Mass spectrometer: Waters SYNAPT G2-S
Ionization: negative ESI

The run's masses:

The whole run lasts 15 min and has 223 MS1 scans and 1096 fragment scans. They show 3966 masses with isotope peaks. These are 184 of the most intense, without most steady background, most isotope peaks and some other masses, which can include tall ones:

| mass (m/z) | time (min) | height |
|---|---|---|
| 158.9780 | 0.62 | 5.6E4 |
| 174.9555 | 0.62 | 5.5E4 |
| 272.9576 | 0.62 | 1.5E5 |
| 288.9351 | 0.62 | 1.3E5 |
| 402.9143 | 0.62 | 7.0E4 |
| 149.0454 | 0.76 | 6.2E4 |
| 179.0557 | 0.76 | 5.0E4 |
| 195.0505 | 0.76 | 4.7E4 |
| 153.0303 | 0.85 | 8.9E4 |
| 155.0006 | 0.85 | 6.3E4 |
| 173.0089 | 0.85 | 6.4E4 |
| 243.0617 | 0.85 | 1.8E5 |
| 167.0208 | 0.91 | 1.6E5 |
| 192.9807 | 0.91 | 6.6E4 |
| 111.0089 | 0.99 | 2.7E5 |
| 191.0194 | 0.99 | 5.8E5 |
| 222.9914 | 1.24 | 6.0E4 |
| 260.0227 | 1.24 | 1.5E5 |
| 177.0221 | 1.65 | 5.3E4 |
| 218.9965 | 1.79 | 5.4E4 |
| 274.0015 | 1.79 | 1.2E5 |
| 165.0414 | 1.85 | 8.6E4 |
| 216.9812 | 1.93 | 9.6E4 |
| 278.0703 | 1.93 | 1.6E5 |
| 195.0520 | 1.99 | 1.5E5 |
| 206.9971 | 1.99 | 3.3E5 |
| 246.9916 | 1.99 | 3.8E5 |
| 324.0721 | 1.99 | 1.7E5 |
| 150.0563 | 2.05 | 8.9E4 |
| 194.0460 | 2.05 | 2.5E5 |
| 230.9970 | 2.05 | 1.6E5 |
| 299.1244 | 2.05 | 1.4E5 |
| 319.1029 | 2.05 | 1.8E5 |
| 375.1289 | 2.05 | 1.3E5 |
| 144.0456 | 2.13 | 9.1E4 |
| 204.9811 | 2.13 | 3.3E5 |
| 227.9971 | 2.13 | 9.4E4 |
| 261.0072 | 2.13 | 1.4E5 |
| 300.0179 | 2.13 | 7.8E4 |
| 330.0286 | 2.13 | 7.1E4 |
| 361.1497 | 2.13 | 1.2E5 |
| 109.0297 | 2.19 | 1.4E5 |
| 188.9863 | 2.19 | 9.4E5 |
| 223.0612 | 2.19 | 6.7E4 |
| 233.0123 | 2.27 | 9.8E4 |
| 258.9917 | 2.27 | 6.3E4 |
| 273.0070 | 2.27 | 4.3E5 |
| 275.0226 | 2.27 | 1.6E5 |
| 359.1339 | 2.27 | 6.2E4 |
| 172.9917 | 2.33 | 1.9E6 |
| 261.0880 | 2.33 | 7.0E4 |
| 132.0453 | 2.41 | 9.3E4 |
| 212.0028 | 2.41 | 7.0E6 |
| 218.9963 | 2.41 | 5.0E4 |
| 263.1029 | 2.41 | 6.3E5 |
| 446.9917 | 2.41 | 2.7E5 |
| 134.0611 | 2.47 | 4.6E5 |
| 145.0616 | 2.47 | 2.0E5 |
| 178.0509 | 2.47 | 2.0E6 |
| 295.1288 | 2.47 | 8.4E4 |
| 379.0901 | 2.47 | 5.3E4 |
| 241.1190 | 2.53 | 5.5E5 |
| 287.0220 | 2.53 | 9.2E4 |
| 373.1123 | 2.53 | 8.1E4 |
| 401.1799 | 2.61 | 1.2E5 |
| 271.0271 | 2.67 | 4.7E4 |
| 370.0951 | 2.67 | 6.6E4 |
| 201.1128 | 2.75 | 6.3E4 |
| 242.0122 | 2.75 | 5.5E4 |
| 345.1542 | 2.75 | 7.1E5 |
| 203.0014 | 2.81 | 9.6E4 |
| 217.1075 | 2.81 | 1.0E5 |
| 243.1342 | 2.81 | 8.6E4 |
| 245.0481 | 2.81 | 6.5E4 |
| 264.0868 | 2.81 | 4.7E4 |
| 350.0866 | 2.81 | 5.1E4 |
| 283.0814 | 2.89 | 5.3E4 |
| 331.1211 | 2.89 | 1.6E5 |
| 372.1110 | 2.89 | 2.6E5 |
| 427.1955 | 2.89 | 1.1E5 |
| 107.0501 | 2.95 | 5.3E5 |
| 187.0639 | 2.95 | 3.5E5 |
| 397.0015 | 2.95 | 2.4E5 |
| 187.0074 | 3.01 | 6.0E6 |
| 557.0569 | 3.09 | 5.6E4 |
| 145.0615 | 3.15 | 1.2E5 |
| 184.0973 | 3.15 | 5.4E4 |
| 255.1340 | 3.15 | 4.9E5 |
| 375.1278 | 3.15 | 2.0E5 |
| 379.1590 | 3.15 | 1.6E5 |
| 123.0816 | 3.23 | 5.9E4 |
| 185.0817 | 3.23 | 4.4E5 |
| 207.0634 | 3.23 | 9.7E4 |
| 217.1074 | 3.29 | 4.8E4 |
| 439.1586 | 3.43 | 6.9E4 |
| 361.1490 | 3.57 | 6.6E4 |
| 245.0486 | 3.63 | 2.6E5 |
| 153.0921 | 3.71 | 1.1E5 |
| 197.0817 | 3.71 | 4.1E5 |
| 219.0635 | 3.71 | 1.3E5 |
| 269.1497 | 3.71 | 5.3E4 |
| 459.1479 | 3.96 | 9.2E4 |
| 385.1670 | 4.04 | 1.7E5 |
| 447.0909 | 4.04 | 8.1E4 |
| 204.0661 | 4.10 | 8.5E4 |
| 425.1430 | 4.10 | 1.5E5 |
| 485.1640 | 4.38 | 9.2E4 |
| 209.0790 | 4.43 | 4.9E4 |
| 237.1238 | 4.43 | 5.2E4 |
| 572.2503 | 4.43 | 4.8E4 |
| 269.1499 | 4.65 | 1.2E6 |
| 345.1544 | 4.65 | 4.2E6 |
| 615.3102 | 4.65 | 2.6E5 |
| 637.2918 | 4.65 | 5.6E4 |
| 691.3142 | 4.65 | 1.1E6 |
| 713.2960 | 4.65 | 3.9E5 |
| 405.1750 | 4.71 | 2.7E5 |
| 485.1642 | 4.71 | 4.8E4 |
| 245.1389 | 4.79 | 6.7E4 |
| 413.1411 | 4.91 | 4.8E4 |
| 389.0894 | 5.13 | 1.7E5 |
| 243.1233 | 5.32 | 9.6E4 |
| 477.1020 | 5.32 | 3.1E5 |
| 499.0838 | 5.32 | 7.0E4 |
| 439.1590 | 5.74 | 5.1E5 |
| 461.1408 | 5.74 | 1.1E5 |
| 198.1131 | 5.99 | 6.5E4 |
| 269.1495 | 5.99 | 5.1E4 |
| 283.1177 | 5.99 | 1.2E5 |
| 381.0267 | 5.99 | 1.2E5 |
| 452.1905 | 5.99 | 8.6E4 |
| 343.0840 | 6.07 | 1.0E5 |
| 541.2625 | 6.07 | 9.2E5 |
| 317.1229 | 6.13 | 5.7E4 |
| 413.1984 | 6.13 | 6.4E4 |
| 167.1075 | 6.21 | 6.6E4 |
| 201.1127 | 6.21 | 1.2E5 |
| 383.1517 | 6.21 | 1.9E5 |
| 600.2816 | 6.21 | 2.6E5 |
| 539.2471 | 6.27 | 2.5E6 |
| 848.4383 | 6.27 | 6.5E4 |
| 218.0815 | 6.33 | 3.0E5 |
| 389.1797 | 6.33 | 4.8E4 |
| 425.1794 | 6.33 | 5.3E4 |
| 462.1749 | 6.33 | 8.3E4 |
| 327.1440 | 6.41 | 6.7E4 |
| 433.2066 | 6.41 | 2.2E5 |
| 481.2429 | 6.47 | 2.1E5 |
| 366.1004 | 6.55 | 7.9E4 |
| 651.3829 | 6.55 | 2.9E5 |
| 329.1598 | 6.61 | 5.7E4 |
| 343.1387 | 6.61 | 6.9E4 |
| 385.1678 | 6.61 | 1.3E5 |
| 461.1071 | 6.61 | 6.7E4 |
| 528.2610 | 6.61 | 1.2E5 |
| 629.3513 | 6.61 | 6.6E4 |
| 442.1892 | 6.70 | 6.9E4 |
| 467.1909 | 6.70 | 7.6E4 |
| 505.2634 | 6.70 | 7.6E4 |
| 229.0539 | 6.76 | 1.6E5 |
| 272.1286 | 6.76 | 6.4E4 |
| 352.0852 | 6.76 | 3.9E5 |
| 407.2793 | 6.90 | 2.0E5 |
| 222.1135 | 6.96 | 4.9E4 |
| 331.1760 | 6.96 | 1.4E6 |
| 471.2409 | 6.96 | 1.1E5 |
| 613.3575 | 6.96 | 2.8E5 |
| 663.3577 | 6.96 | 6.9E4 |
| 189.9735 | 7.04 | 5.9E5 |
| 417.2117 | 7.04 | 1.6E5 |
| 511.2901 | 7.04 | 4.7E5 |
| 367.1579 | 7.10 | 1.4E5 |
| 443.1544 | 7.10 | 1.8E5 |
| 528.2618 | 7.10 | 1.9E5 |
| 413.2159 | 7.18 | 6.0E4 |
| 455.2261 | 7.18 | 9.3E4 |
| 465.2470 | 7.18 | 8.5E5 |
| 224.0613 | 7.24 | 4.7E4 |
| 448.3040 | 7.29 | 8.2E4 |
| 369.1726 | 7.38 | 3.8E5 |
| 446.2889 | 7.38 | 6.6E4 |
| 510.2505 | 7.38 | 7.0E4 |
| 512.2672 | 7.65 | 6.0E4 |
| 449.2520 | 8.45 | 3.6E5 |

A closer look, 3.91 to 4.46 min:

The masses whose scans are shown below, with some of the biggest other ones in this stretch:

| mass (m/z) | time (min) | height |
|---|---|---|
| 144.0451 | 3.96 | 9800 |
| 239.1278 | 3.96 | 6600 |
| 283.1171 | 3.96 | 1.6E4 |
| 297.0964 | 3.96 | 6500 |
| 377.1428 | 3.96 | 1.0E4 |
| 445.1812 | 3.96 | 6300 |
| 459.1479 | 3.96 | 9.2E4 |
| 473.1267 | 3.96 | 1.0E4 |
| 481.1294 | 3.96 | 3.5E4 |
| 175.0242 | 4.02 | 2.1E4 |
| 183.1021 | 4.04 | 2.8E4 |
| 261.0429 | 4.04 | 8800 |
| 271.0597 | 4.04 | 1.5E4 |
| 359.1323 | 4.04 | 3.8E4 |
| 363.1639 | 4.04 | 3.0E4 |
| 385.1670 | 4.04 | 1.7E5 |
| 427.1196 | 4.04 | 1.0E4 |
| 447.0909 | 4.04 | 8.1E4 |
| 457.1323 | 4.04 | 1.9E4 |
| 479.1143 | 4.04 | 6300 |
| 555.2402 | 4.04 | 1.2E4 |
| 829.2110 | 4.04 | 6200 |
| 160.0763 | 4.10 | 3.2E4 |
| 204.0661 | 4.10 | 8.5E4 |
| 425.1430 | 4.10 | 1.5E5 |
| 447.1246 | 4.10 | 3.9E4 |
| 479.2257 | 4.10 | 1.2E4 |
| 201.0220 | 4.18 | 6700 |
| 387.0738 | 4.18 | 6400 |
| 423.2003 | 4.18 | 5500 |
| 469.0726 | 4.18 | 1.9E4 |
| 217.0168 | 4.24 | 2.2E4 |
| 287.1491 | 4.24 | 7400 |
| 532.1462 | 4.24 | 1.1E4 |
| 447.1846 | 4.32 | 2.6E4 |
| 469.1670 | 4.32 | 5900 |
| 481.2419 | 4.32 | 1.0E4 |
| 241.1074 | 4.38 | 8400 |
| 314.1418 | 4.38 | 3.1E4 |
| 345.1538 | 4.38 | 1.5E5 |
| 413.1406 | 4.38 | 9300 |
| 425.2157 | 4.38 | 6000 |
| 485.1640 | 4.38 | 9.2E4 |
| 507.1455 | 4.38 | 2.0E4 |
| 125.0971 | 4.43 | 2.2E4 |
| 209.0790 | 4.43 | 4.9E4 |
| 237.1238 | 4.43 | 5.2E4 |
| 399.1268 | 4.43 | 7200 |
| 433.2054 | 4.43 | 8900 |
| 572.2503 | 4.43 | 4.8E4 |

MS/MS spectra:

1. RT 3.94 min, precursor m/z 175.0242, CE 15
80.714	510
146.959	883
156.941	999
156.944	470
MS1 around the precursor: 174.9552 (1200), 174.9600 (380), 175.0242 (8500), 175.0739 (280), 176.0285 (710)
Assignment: Best ion formula, uncertain: C6H7O6-. Possibly formed in the source. Much of the strong signal is not assigned to this ion.

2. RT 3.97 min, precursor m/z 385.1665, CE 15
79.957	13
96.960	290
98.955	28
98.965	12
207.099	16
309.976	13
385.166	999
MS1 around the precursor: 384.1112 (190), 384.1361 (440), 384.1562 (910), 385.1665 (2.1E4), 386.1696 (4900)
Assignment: Best ion formula, uncertain: C19H29O6S-. Class: Steroids and steroid derivatives. This scan alone may not settle the call.
Chance of each structure for C19H30O6S [M-H]-: CC12CCC(OS(=O)(=O)O)CC1=CCC1C2CCC2(C)C(O)C(O)CC12, p=0.08; 11-beta-Hydroxyandrosterone-3-sulfate, CC12CC(O)C3C(CCC4CC(OS(=O)(=O)O)CCC43C)C1CCC2=O, p=0.07; not listed, p=0.85
Peak formulas, by exact mass: 96.960: HO4S-; 385.166: C19H29O6S- precursor

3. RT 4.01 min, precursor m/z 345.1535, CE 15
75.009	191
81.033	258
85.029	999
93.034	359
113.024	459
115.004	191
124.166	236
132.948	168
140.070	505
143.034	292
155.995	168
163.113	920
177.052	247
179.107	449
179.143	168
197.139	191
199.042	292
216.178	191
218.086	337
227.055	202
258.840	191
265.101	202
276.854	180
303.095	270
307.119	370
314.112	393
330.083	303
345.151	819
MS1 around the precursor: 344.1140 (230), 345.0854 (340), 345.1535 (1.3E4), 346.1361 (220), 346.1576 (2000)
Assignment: Losses from the precursor: CH5N to 314.112.

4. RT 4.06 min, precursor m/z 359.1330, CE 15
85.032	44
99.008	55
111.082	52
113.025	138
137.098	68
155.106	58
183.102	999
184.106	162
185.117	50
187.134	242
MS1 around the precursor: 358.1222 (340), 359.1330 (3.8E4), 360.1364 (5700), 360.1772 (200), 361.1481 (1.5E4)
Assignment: Best ion formula, uncertain: C16H23O9-. This scan alone may not settle the call.
Peak formulas, by exact mass: 99.008: C4H3O3-; 111.082: C7H11O-; 113.025: C5H5O3-; 137.098: C9H13O-; 183.102: C10H15O3-; 187.134: C10H19O3-

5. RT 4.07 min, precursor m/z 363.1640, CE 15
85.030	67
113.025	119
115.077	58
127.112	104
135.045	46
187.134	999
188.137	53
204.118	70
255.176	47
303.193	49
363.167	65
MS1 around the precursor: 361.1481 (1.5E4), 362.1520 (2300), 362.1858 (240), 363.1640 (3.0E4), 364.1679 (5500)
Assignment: Losses from the precursor: C6H8O6 to 187.134.

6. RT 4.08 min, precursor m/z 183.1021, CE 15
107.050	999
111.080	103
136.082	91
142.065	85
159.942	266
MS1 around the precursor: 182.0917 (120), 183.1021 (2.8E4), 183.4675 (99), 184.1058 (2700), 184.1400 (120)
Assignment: Elutes with scan 4, which has this ion among its fragments, so it may be a piece formed before the scan. From this scan alone: C10H15O3-; most likely C10H16O3 as [M-H]-. No structure assigned.
Peak formulas, by exact mass: 107.050: C7H7O- loss of C3H8O2; 111.080: C7H11O- loss of C3H4O2

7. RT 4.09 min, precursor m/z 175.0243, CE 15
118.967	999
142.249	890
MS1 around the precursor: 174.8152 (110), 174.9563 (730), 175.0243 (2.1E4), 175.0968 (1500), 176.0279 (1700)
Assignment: Best ion formula, uncertain: C6H7O6-. This scan alone may not settle the call. Much of the strong signal is not assigned to this ion.

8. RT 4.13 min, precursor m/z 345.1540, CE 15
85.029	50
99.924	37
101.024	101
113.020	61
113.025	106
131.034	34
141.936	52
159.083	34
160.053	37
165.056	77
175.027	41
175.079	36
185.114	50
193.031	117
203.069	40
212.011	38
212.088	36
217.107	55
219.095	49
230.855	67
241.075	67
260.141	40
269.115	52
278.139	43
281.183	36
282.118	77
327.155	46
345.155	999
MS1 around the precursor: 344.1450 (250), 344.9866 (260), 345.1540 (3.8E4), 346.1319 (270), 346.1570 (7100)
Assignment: Best ion formula, uncertain: C16H25O8-. This scan alone may not settle the call.

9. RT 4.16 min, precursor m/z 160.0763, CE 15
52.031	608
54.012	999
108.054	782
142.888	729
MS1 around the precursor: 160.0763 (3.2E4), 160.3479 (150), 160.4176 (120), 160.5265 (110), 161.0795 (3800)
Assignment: Best ion formula, uncertain: C10H10NO-.

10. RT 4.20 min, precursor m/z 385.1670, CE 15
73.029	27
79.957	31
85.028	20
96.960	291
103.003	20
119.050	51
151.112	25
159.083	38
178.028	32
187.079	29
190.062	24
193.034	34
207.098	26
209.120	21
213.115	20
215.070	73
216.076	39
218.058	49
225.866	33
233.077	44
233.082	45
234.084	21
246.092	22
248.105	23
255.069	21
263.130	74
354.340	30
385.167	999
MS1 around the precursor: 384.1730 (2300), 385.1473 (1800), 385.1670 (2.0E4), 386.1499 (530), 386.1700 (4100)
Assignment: C19H29O6S-; most likely C19H30O6S as [M-H]-. No structure assigned. Class: Steroids and steroid derivatives. This scan alone may not settle the call.
Chance of each structure for C19H30O6S [M-H]-: CC12CCC(OS(=O)(=O)O)CC1=CCC1C2CCC2(C)C(O)C(O)CC12, p=0.09; CC12CCC3C(CCC4C(O)C(OS(=O)(=O)O)CCC43C)C1CCC2=O, p=0.07; 11-beta-Hydroxyandrosterone-3-sulfate, CC12CC(O)C3C(CCC4CC(OS(=O)(=O)O)CCC43C)C1CCC2=O, p=0.07; CC12CCC(O)CC1=CC(O)C1C2CCC2(C)C(OS(=O)(=O)O)CCC12, p=0.03; not listed, p=0.74
Peak formulas, by exact mass: 73.029: C3H5O2-; 96.960: HO4S-; 103.003: C3H3O4-; 119.050: C8H7O-; 151.112: C10H15O-; 159.083: C11H11O-; 187.079: C9H15O2S-; 193.034: C10H9O2S-; 233.082: C13H13O4-; 255.069: C12H15O4S-; 263.130: C15H19O4-; 385.167: C19H29O6S- precursor

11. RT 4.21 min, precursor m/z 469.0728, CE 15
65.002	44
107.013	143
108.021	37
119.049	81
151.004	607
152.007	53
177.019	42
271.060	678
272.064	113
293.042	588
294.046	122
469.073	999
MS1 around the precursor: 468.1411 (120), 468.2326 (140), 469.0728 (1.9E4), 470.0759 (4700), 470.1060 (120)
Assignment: Best ion formula, uncertain: C21H18NaO11-. This ion alone may not settle the call.
Peak formulas, by exact mass: 293.042: C15H10NaO5-; 469.073: C21H18NaO11- precursor

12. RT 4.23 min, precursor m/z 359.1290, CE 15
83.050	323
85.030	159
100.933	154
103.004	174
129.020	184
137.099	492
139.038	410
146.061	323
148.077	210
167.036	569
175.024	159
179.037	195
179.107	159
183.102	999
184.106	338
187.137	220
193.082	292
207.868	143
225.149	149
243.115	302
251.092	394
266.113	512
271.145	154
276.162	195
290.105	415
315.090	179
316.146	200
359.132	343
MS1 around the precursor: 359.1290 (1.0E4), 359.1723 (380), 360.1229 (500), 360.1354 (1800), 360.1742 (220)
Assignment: No confident match or formula.

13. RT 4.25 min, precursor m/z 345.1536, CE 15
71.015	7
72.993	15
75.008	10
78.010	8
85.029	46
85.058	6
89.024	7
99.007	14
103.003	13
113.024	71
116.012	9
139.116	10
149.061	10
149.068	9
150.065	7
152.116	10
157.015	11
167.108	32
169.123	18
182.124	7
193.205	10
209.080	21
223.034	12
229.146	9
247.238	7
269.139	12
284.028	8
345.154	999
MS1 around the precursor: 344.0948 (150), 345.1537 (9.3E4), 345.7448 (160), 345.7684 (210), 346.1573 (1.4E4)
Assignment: Best ion formula, uncertain: C16H25O8-. This scan alone may not settle the call.
Peak formulas, by exact mass: 71.015: C3H3O2-; 72.993: C2HO3-; 75.008: C2H3O3-; 85.029: C4H5O2-; 89.024: C3H5O3-; 103.003: C3H3O4-; 113.024: C5H5O3-; 149.061: C9H9O2-; 157.015: C6H5O5-; 167.108: C10H15O2-; 169.123: C10H17O2-; 229.146: C12H21O4-; 269.139: C14H21O5- loss of C2H4O3; 345.154: C16H25O8- precursor

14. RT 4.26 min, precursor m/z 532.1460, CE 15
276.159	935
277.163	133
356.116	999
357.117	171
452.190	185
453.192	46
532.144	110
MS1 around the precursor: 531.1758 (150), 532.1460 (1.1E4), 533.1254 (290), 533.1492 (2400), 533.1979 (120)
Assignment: Best ion formula, uncertain: C22H30NO12S-. Class: Organooxygen compounds.
Peak formulas, by exact mass: 276.159: C16H22NO3-; 452.190: C22H30NO9- loss of SO3; 532.144: C22H30NO12S- precursor

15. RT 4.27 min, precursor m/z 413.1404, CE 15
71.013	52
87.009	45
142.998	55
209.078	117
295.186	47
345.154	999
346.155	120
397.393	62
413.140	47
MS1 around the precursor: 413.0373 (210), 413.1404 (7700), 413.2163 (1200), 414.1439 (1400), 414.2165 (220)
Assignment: Best ion formula, uncertain: C17H26NaO10-. This ion alone may not settle the call.
Peak formulas, by exact mass: 71.013: C3H3O2-; 87.009: C3H3O3-; 142.998: C5H3O5-; 209.078: C9H14NaO4-; 413.140: C17H26NaO10- precursor

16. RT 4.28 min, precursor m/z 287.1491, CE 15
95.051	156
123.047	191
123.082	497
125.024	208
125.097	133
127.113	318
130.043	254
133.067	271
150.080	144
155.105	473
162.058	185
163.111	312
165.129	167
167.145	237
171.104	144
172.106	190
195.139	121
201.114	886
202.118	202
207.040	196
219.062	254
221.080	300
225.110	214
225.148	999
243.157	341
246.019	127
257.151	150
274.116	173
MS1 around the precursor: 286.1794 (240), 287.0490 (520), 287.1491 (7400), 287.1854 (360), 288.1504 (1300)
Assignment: Best ion formula, uncertain: C14H23O6-.

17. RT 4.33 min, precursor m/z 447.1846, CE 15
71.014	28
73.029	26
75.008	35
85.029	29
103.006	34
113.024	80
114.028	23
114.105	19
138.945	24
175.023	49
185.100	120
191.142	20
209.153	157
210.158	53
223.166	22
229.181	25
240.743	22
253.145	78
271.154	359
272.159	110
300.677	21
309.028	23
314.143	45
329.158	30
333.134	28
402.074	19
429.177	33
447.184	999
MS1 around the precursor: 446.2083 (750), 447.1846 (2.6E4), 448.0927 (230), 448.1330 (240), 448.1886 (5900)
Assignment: Losses from the precursor: C6H8O6 to 271.154.

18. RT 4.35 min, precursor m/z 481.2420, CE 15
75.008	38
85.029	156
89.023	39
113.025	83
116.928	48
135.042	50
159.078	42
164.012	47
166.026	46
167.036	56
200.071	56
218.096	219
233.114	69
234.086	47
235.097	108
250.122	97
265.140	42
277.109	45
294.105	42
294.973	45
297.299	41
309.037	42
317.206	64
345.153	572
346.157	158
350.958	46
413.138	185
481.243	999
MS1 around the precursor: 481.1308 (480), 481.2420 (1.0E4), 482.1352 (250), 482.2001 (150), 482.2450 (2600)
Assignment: Best ion formula, uncertain: C25H37O9-. This spectrum alone may not be enough to confirm it.
Peak formulas, by exact mass: 75.008: C2H3O3-; 85.029: C4H5O2-; 89.023: C3H5O3-; 113.025: C5H5O3-; 167.036: C8H7O4-; 235.097: C13H15O4-; 277.109: C15H17O5-; 345.153: C16H25O8-; 481.243: C25H37O9- precursor

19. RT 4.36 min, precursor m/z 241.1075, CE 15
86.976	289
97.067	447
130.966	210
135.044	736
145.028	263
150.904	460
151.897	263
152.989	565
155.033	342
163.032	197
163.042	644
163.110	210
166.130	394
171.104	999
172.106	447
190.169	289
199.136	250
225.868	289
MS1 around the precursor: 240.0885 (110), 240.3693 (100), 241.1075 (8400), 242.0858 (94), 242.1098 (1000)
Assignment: Best ion formula, uncertain: C12H17O5-. Much of the strong signal is not assigned to this ion.

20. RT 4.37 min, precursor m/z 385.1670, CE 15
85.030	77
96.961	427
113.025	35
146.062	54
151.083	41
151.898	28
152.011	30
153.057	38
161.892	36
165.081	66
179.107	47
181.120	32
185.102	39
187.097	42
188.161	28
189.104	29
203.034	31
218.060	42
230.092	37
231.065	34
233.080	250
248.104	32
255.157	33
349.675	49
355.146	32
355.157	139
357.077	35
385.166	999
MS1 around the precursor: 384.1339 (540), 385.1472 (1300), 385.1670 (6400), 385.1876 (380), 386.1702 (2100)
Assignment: Losses from the precursor: CH2O to 355.157.

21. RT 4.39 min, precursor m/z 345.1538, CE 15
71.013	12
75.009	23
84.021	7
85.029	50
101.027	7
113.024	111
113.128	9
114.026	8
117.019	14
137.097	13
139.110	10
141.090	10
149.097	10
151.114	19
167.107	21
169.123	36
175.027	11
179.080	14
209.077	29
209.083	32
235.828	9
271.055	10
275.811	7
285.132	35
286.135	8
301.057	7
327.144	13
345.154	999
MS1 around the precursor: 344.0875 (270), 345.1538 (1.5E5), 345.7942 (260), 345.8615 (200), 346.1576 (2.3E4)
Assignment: Best ion formula, uncertain: C16H25O8-.
Peak formulas, by exact mass: 71.013: C3H3O2-; 75.009: C2H3O3-; 85.029: C4H5O2-; 113.024: C5H5O3-; 117.019: C4H5O4-; 137.097: C9H13O-; 149.097: C10H13O-; 151.114: C10H15O-; 167.107: C10H15O2-; 169.123: C10H17O2-; 209.083: C11H13O4-; 285.132: C14H21O6- loss of C2H4O2; 327.144: C16H23O7- loss of H2O; 345.154: C16H25O8- precursor

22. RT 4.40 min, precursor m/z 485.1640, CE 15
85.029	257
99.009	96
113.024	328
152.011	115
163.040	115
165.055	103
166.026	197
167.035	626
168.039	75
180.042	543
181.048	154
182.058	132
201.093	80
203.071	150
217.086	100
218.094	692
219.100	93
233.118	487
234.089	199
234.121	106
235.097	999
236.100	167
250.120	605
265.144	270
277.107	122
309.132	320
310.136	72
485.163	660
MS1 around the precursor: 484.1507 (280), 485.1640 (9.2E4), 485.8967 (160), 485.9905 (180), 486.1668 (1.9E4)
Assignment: C22H29O12-; most likely C22H30O12 as [M-H]-. No structure assigned.
Peak formulas, by exact mass: 85.029: C4H5O2-; 99.009: C4H3O3-; 113.024: C5H5O3-; 163.040: C9H7O3-; 165.055: C9H9O3-; 167.035: C8H7O4-; 201.093: C13H13O2-; 203.071: C12H11O3-; 217.086: C13H13O3-; 233.118: C14H17O3-; 235.097: C13H15O4-; 265.144: C15H21O4-; 277.107: C15H17O5-; 309.132: C16H21O6-; 485.163: C22H29O12- precursor

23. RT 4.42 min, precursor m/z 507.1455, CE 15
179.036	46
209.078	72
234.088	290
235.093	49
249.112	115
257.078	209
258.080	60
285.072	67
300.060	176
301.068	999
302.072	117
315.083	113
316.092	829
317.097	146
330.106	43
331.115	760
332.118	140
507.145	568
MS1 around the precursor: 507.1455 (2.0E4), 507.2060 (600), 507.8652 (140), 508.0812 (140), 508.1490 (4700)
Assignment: Comes out with scan 22, and the two masses fit one molecule, C22H30O12, as [M-H]- there and [M+Na-2H]- here. That would make the ion C22H28NaO12-.
Peak formulas, by exact mass: 179.036: C9H7O4-; 209.078: C9H14NaO4-; 257.078: C13H14NaO4-; 301.068: C14H14NaO6-; 315.083: C15H16NaO6-; 331.115: C16H20NaO6-; 507.145: C22H28NaO12- precursor

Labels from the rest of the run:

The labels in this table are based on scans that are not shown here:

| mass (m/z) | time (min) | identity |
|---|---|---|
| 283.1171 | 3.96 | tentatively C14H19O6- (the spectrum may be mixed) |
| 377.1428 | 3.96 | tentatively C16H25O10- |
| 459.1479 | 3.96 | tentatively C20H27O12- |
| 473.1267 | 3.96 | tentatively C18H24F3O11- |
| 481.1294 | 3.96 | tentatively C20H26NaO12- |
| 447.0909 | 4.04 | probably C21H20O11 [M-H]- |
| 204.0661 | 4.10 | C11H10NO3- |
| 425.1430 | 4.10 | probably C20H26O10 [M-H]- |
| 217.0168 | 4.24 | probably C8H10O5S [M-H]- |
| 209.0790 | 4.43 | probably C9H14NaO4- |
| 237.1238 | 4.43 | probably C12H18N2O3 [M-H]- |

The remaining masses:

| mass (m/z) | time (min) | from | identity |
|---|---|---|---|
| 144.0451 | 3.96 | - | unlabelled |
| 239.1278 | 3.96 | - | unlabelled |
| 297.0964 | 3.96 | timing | probably [M+CF3COO]- of the molecule that gives 183.1021 (C10H16O3) |
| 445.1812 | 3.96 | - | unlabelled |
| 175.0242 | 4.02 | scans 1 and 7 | tentatively C6H7O6- (the spectrum may be mixed) |
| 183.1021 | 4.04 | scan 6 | probably C10H16O3 [M-H]- |
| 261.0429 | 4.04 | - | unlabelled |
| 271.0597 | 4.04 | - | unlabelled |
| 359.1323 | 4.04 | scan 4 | tentatively C16H23O9- |
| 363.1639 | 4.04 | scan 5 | unlabelled |
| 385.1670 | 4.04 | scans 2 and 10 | probably C19H30O6S [M-H]- |
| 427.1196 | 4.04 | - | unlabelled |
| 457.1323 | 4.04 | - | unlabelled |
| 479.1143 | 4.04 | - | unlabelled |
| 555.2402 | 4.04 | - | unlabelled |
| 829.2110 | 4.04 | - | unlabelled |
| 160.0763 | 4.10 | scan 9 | tentatively C10H10NO- |
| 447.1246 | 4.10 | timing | probably [M+Na-2H]- of the molecule that gives 425.1430 (C20H26O10) |
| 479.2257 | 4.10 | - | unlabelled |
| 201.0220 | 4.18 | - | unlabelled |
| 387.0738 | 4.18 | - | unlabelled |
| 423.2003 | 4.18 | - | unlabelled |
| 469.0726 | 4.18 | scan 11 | tentatively C21H18NaO11- |
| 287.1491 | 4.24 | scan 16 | tentatively C14H23O6- |
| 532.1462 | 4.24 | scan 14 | tentatively C22H30NO12S- |
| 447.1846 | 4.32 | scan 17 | unlabelled |
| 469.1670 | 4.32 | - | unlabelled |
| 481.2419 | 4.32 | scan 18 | tentatively C25H37O9- |
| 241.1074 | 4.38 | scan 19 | tentatively C12H17O5- (the spectrum may be mixed) |
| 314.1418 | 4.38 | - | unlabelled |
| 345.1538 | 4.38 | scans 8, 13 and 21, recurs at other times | tentatively C16H25O8- (perhaps background, or a peak's tail) |
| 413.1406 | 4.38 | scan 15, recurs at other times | tentatively C17H26NaO10- (perhaps background, or a peak's tail) |
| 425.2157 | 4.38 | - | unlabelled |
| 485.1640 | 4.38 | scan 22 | probably C22H30O12 [M-H]- |
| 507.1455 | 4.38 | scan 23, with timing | probably [M+Na-2H]- of the molecule that gives 485.1640 (C22H30O12) |
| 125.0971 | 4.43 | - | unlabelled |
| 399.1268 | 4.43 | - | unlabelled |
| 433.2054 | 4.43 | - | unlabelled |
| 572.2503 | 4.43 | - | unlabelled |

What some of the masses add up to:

- At 4.04 min, 2 masses probably come from one molecule, C10H16O3: 183.1021 [M-H]- and 297.0964 [M+CF3COO]-.
- At 4.10 min, 2 masses probably come from one molecule, C20H26O10: 425.1430 [M-H]- and 447.1246 [M+Na-2H]-.
- At 4.38 min, 2 masses probably come from one molecule, C22H30O12: 485.1640 [M-H]- and 507.1455 [M+Na-2H]-.